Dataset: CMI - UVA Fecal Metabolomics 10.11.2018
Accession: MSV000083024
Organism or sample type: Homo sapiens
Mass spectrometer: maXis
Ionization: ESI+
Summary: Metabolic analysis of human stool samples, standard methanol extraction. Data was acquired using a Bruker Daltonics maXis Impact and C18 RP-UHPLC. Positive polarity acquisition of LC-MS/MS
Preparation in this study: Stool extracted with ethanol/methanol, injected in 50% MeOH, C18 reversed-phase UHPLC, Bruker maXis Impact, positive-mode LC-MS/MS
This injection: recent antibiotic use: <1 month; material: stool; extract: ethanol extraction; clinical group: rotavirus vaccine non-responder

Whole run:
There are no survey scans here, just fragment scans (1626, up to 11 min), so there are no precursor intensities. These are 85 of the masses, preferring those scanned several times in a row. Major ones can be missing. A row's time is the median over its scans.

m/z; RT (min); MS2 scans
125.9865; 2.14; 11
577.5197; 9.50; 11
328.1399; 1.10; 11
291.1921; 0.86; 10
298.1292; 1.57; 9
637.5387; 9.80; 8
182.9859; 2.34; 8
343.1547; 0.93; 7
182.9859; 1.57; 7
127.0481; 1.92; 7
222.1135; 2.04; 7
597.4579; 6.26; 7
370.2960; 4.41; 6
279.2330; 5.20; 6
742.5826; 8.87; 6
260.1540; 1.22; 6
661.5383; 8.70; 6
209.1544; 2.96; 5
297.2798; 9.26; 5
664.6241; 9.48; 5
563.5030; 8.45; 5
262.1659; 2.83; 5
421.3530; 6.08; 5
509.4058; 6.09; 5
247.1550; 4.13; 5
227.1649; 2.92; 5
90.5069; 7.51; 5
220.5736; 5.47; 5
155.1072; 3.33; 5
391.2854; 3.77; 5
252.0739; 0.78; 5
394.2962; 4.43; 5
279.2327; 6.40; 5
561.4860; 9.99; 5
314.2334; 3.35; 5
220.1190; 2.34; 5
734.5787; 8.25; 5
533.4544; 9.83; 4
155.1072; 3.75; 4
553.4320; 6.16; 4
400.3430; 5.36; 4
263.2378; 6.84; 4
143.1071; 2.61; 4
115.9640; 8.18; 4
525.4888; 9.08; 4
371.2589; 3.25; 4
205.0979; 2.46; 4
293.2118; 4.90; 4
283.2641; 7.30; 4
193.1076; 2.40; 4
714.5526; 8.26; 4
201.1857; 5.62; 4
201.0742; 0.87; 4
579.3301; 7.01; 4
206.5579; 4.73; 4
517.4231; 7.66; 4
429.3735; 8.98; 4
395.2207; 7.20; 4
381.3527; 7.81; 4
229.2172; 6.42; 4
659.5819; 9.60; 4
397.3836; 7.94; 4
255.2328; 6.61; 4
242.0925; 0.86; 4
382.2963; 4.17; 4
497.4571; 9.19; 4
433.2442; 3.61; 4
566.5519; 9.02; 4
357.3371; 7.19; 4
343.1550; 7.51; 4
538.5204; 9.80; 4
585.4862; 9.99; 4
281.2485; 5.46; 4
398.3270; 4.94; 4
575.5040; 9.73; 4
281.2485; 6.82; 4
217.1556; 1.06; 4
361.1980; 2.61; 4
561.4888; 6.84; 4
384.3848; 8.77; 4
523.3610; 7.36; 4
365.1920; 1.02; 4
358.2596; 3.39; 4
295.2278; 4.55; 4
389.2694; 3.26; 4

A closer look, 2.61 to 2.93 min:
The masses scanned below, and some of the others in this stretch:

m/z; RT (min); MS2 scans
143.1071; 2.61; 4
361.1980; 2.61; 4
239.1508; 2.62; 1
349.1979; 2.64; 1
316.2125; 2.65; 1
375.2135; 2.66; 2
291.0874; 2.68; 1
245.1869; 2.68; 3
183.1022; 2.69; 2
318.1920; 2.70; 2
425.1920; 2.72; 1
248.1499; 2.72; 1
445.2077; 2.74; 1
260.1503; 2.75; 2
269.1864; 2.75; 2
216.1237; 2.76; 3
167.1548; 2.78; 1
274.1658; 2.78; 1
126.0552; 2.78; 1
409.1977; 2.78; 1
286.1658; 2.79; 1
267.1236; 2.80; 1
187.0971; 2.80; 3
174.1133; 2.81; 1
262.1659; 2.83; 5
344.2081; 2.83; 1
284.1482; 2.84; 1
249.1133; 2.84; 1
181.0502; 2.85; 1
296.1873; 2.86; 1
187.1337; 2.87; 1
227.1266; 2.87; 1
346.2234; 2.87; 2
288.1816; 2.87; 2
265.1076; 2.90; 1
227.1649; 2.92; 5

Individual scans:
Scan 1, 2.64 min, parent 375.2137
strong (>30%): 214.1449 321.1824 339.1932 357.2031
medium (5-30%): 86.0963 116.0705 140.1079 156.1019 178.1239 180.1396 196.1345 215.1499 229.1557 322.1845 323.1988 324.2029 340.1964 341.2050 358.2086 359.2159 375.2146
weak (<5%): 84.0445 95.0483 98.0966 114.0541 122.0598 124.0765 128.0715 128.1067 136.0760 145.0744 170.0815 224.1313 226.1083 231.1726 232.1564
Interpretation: Composition C17H31N2O7+; not identified further. Possibly formed in the source. (p = 0.96).
Assigned peaks:
  86.0963: C5H12N+
  116.0705: C5H10NO2+
  122.0598: C7H8NO+
  140.1079: C8H14NO+
  156.1019: C8H14NO2+
  170.0815: C8H12NO3+
  178.1239: C11H16NO+
  180.1396: C11H18NO+
  196.1345: C11H18NO2+
  214.1449: C11H20NO3+
  229.1557: C11H21N2O3+
  321.1824: C17H25N2O4+ loss of 3 H2O
  339.1932: C17H27N2O5+ loss of 2 H2O
  357.2031: C17H29N2O6+ loss of H2O
  375.2146: C17H31N2O7+ precursor

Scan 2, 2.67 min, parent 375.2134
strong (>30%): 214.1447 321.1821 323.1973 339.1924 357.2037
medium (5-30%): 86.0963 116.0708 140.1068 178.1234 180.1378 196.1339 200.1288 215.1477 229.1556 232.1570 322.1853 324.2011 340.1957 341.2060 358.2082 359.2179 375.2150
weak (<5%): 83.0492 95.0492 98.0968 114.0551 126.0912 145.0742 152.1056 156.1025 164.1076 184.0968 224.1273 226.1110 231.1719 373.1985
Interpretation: Likely formula C17H30N2O7 ([M+H]+, ion C17H31N2O7+). (p = 0.80).
Assigned peaks:
  86.0963: C5H12N+
  116.0708: C5H10NO2+
  140.1068: C8H14NO+
  178.1234: C11H16NO+
  180.1378: C11H18NO+
  196.1339: C11H18NO2+
  200.1288: C10H18NO3+
  214.1447: C11H20NO3+
  229.1556: C11H21N2O3+
  321.1821: C17H25N2O4+ loss of 3 H2O
  339.1924: C17H27N2O5+ loss of 2 H2O
  357.2037: C17H29N2O6+ loss of H2O
  375.2150: C17H31N2O7+ precursor

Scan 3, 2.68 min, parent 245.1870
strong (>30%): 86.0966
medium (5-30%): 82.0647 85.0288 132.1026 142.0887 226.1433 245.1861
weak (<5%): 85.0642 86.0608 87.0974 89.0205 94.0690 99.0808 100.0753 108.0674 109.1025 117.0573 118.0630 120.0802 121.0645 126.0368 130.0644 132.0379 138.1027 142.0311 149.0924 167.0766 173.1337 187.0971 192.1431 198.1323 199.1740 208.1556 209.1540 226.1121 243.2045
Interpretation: Likely formula C12H24N2O3 ([M+H]+, ion C12H25N2O3+). (p = 0.90).
Assigned peaks:
  82.0647: C5H8N+
  85.0288: C4H5O2+
  85.0642: C5H9O+
  86.0966: C5H12N+
  130.0644: C9H8N+
  132.1026: C6H14NO2+
  245.1861: C12H25N2O3+ precursor
Possible structures for C12H24N2O3 [M+H]+ (probability):
  Leucylleucine, CC(C)CC(N)C(=O)NC(CC(C)C)C(=O)O (26%)
  H-Leu-Ile-OH, CCC(C)C(NC(=O)C(N)CC(C)C)C(=O)O (7%)
  other (67%)

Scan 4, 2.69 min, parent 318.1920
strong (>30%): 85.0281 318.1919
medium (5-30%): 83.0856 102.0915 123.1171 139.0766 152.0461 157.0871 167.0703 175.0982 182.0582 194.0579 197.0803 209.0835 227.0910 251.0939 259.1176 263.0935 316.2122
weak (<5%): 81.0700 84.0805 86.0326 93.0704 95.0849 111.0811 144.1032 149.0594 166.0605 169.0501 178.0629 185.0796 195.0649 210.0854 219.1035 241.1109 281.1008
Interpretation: CAR 8:1;O2, C15H27NO6, [M+H]+; acylcarnitine by its class-specific fragments.
Assigned peaks:
  81.0700: C6H9+
  83.0856: C6H11+
  84.0805: C5H10N+
  85.0281: C4H5O2+
  93.0704: C7H9+
  95.0849: C7H11+
  102.0915: C5H12NO+
  111.0811: C7H11O+
  123.1171: C9H15+
  139.0766: C8H11O2+
  144.1032: C7H14NO2+
  149.0594: C9H9O2+
  152.0461: C8H8O3+•
  157.0871: C8H13O3+
  167.0703: C9H11O3+
  169.0501: C8H9O4+
  259.1176: C12H19O6+ loss of C3H9N
  318.1919: C15H28NO6+ precursor

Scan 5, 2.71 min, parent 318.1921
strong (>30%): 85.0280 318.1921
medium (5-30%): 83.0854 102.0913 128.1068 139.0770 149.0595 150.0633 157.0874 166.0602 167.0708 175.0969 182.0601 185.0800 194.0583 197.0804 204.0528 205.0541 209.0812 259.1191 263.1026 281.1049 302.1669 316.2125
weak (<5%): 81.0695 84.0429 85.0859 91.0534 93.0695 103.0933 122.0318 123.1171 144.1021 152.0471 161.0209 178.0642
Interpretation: [M+H]+ of CAR 8:1;O2, C15H27NO6 (rule-based lipid annotation).
Assigned peaks:
  81.0695: C6H9+
  83.0854: C6H11+
  85.0280: C4H5O2+
  93.0695: C7H9+
  102.0913: C5H12NO+
  123.1171: C9H15+
  128.1068: C7H14NO+
  144.1021: C7H14NO2+
  149.0595: C9H9O2+
  152.0471: C8H8O3+•
  167.0708: C9H11O3+
  175.0969: C8H15O4+
  259.1191: C12H19O6+ loss of C3H9N
  318.1921: C15H28NO6+ precursor

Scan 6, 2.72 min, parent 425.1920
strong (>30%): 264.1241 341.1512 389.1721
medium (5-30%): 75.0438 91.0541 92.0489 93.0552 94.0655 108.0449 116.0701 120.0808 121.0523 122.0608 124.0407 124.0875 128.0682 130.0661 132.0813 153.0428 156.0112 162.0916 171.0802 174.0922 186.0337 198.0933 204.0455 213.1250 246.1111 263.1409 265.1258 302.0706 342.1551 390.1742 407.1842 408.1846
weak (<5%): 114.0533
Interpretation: Likely formula C20H28N2O8 ([M+H]+, ion C20H29N2O8+). (p = 0.96).
Assigned peaks:
  75.0438: C3H7O2+
  91.0541: C7H7+
  92.0489: C6H6N+
  93.0552: C3H9O3+
  94.0655: C6H8N+
  108.0449: C6H6NO+
  116.0701: C5H10NO2+
  120.0808: C8H10N+
  122.0608: C7H8NO+
  130.0661: C9H8N+
  132.0813: C9H10N+
  162.0916: C10H12NO+
  171.0802: C12H11O+
  174.0922: C11H12NO+
  264.1241: C14H18NO4+
  341.1512: C19H21N2O4+
  389.1721: C20H25N2O6+ loss of 2 H2O
Possible structures for C20H28N2O8 [M+H]+ (probability):
  O=C(CNC(Cc1ccccc1)C(=O)N1CCCC1C(=O)O)C(O)C(O)C(O)CO (in silico) (11%)
  O=C(O)C1CCCN1C(=O)C(Cc1ccccc1)NCC1(O)OC(CO)C(O)C1O (in silico) (4%)
  other (85%)

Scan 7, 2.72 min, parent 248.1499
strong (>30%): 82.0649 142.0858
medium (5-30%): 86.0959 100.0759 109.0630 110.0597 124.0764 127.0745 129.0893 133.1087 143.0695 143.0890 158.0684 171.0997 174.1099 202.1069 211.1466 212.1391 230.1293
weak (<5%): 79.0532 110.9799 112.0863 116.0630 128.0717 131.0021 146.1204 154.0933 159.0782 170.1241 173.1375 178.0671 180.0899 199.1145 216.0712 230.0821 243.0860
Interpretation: Likely formula C11H21NO5 ([M+H]+, ion C11H22NO5+). (p = 0.92). Likely class: Carboxylic acids and derivatives.
Assigned peaks:
  82.0649: C5H8N+
  86.0959: C5H12N+
  100.0759: C5H10NO+
  110.0597: C6H8NO+
  124.0764: C7H10NO+
  128.0717: C6H10NO2+
  142.0858: C7H12NO2+
  202.1069: C9H16NO4+ loss of C2H6O

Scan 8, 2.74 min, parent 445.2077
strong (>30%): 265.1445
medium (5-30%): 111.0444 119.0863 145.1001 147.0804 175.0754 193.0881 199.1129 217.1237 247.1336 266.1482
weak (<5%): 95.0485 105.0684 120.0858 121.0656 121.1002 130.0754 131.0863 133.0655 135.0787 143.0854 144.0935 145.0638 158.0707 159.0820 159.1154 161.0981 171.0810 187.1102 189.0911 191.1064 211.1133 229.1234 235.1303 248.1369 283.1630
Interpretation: [M+H]+ of C21H32O10; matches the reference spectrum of CC(C=CC1(O)C2(C)COC1(C)CC(OC1OC(CO)C(O)C(O)C1O)C2)=CC(=O)O. Regioisomers cannot be ruled out by MS2.
Assigned peaks:
  95.0485: C6H7O+
  111.0444: C6H7O2+
  119.0863: C9H11+
  121.0656: C8H9O+
  131.0863: C10H11+
  133.0655: C9H9O+
  143.0854: C11H11+
  147.0804: C10H11O+
  175.0754: C11H11O2+
  189.0911: C12H13O2+
  199.1129: C14H15O+
  217.1237: C14H17O2+
  229.1234: C15H17O2+
  247.1336: C15H19O3+
  265.1445: C15H21O4+

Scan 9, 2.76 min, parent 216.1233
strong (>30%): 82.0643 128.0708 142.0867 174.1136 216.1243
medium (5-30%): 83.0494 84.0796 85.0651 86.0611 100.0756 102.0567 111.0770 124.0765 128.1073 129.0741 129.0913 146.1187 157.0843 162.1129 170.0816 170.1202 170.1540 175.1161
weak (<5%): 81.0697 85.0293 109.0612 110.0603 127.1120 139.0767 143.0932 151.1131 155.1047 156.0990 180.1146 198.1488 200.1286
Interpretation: Composition C10H18NO4+; not identified further. (p = 0.99).
Assigned peaks:
  81.0697: C6H9+
  83.0494: C5H7O+
  85.0651: C5H9O+
  86.0611: C4H8NO+
  100.0756: C5H10NO+
  124.0765: C7H10NO+ loss of C3H8O3
  128.0708: C6H10NO2+ loss of C4H8O2
  128.1073: C7H14NO+ loss of C3H4O3
  129.0913: C7H13O2+ loss of C3H5NO2
  142.0867: C7H12NO2+ loss of C3H6O2
  146.1187: C7H16NO2+ loss of C3H2O2
  162.1129: C7H16NO3+ loss of C3H2O
  170.0816: C8H12NO3+ loss of C2H6O
  174.1136: C8H16NO3+ loss of C2H2O
  216.1243: C10H18NO4+ precursor

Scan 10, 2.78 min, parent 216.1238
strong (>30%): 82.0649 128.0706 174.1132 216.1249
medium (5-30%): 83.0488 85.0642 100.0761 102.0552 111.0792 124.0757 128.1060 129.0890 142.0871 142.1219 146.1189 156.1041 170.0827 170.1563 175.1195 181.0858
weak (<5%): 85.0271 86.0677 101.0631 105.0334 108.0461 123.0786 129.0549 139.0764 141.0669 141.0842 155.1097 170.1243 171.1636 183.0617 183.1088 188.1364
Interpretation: Composition C10H18NO4+; not identified further. (p = 0.99).
Assigned peaks:
  82.0649: C5H8N+
  83.0488: C5H7O+
  85.0642: C5H9O+
  100.0761: C5H10NO+
  102.0552: C4H8NO2+
  105.0334: C7H5O+
  124.0757: C7H10NO+ loss of C3H8O3
  128.0706: C6H10NO2+ loss of C4H8O2
  139.0764: C8H11O2+ loss of C2H7NO2
  142.0871: C7H12NO2+ loss of C3H6O2
  142.1219: C8H16NO+ loss of C2H2O3
  174.1132: C8H16NO3+ loss of C2H2O
  181.0858: C10H13O3+ loss of H2O + NH3
  216.1249: C10H18NO4+ precursor

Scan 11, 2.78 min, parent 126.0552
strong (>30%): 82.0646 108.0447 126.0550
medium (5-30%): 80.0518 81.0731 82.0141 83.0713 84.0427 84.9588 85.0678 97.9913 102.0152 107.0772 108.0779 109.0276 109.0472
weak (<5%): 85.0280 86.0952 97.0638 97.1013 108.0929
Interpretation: Composition C6H8NO2+; not identified further. Possibly formed in the source. (p = 0.90).
Assigned peaks:
  82.0646: C5H8N+ loss of CO2
  85.0280: C4H5O2+ loss of C2H3N
  108.0447: C6H6NO+ loss of H2O
  126.0550: C6H8NO2+ precursor

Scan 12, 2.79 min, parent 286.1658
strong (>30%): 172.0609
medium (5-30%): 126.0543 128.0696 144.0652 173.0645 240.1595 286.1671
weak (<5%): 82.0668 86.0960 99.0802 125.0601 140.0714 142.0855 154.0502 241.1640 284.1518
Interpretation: Likely formula C14H23NO5 ([M+H]+, ion C14H24NO5+). (p = 0.94).
Assigned peaks:
  126.0543: C6H8NO2+
  144.0652: C6H10NO3+
  172.0609: C7H10NO4+
  240.1595: C13H22NO3+ loss of CH2O2
  286.1671: C14H24NO5+ precursor

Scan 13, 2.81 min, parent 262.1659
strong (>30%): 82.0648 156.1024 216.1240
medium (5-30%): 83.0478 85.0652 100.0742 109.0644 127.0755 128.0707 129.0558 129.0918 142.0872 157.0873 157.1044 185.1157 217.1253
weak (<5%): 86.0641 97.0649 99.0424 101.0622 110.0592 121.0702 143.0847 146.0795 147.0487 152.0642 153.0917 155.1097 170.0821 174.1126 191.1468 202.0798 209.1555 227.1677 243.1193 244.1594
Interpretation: Likely formula C12H23NO5 ([M+H]+, ion C12H24NO5+). (p = 0.97). Likely class: Carboxylic acids and derivatives.
Assigned peaks:
  82.0648: C5H8N+
  85.0652: C5H9O+
  109.0644: C7H9O+
  127.0755: C7H11O2+
  128.0707: C6H10NO2+
  129.0558: C6H9O3+
  129.0918: C7H13O2+
  142.0872: C7H12NO2+
  156.1024: C8H14NO2+
  174.1126: C8H16NO3+ loss of C4H8O2
  216.1240: C10H18NO4+ loss of C2H6O

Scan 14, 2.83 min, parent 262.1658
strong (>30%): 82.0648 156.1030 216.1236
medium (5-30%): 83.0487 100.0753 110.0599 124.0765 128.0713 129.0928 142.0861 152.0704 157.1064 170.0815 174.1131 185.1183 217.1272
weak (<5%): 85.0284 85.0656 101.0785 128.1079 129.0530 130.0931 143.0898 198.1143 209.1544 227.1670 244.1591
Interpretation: Likely formula C12H23NO5 ([M+H]+, ion C12H24NO5+). (p = 0.99).
Assigned peaks:
  82.0648: C5H8N+
  83.0487: C5H7O+
  85.0656: C5H9O+
  100.0753: C5H10NO+
  110.0599: C6H8NO+
  124.0765: C7H10NO+
  128.0713: C6H10NO2+
  142.0861: C7H12NO2+
  156.1030: C8H14NO2+
  174.1131: C8H16NO3+ loss of C4H8O2
  185.1183: C10H17O3+ loss of C2H7NO2
  216.1236: C10H18NO4+ loss of C2H6O

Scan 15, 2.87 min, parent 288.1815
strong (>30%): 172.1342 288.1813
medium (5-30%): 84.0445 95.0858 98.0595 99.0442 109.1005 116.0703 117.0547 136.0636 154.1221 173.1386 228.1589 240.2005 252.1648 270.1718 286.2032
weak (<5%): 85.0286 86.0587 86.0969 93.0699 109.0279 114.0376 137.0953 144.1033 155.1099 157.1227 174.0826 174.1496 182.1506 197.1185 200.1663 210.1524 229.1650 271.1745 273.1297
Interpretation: Composition C14H26NO5+; not identified further. (p = 0.99).
Assigned peaks:
  84.0445: C4H6NO+
  86.0969: C5H12N+
  93.0699: C7H9+
  95.0858: C7H11+
  98.0595: C5H8NO+
  99.0442: C5H7O2+
  109.1005: C8H13+
  116.0703: C5H10NO2+
  117.0547: C5H9O3+
  154.1221: C9H16NO+
  172.1342: C9H18NO2+
  174.1496: C9H20NO2+
  197.1185: C11H17O3+ loss of C3H9NO2
  228.1589: C12H22NO3+ loss of C2H4O2
  288.1813: C14H26NO5+ precursor

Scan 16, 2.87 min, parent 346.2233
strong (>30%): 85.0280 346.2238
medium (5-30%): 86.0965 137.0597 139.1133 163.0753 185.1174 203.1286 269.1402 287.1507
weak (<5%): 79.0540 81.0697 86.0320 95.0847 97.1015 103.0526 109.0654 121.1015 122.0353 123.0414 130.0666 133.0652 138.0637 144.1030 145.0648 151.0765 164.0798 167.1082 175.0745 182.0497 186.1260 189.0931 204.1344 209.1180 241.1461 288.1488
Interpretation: Level 3: CAR 10:1;O2 | C17H31NO6 | [M+H]+.
Assigned peaks:
  79.0540: C6H7+
  81.0697: C6H9+
  85.0280: C4H5O2+
  86.0965: C5H12N+
  97.1015: C7H13+
  121.1015: C9H13+
  133.0652: C9H9O+
  137.0597: C8H9O2+
  144.1030: C7H14NO2+
  145.0648: C10H9O+
  151.0765: C9H11O2+
  163.0753: C10H11O2+
  185.1174: C10H17O3+
  203.1286: C10H19O4+
  287.1507: C14H23O6+ loss of C3H9N
  346.2238: C17H32NO6+ precursor

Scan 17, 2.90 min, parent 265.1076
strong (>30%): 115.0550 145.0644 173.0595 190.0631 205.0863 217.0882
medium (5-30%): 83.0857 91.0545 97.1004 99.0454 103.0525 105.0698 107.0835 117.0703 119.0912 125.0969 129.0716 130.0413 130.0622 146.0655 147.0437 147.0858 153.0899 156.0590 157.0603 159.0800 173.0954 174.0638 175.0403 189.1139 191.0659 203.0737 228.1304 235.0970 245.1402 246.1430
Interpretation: Composition C14H17O5+; not identified further. (p = 0.98).
Assigned peaks:
  83.0857: C6H11+
  91.0545: C7H7+
  97.1004: C7H13+
  105.0698: C8H9+
  115.0550: C9H7+
  117.0703: C9H9+
  125.0969: C8H13O+
  130.0413: C9H6O+•
  145.0644: C10H9O+
  147.0437: C9H7O2+
  159.0800: C11H11O+
  173.0595: C11H9O2+ loss of C3H8O3
  175.0403: C10H7O3+ loss of C4H10O2
  190.0631: C11H10O3+•
  205.0863: C12H13O3+ loss of C2H4O2
  235.0970: C13H15O4+ loss of CH2O

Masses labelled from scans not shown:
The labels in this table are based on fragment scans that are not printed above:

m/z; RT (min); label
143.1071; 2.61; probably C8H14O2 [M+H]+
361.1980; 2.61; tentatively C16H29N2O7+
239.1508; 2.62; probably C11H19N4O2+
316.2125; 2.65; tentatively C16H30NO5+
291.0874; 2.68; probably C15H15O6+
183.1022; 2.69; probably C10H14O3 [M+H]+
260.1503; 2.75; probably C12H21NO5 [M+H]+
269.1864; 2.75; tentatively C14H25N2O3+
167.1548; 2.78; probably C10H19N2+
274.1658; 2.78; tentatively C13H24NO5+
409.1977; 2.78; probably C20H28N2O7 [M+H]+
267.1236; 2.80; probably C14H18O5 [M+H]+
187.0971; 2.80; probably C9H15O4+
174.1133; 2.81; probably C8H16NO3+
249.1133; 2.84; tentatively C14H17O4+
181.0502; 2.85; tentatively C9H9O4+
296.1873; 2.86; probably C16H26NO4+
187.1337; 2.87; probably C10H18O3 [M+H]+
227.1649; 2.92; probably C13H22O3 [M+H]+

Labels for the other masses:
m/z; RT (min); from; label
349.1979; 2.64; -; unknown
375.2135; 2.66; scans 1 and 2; probably C17H30N2O7 [M+H]+
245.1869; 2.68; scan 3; probably C12H24N2O3 [M+H]+
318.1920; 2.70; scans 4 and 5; CAR 8:1;O2, C15H27NO6 [M+H]+
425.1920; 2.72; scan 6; probably C20H28N2O8 [M+H]+
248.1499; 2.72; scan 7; probably C11H21NO5 [M+H]+
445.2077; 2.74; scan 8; putatively CC(C=CC1(O)C2(C)COC1(C)CC(OC1OC(CO)C(O)C(O)C1O)C2)=CC(=O)O or an isomer, C21H32O10 [M+H]+
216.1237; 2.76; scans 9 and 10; C10H18NO4+
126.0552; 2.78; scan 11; probably C6H8NO2+
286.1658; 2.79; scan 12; probably C14H23NO5 [M+H]+
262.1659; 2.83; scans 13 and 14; probably C12H23NO5 [M+H]+
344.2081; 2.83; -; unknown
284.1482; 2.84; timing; probably [M+Na]+ of the molecule that gives 262.1659 (C12H23NO5)
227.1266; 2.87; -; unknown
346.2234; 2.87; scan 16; CAR 10:1;O2, C17H31NO6 [M+H]+
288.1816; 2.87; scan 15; C14H26NO5+
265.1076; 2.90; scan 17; C14H17O5+

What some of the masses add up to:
- At 2.83 min, 2 masses probably come from one molecule, C12H23NO5: 262.1659 [M+H]+ and 284.1482 [M+Na]+.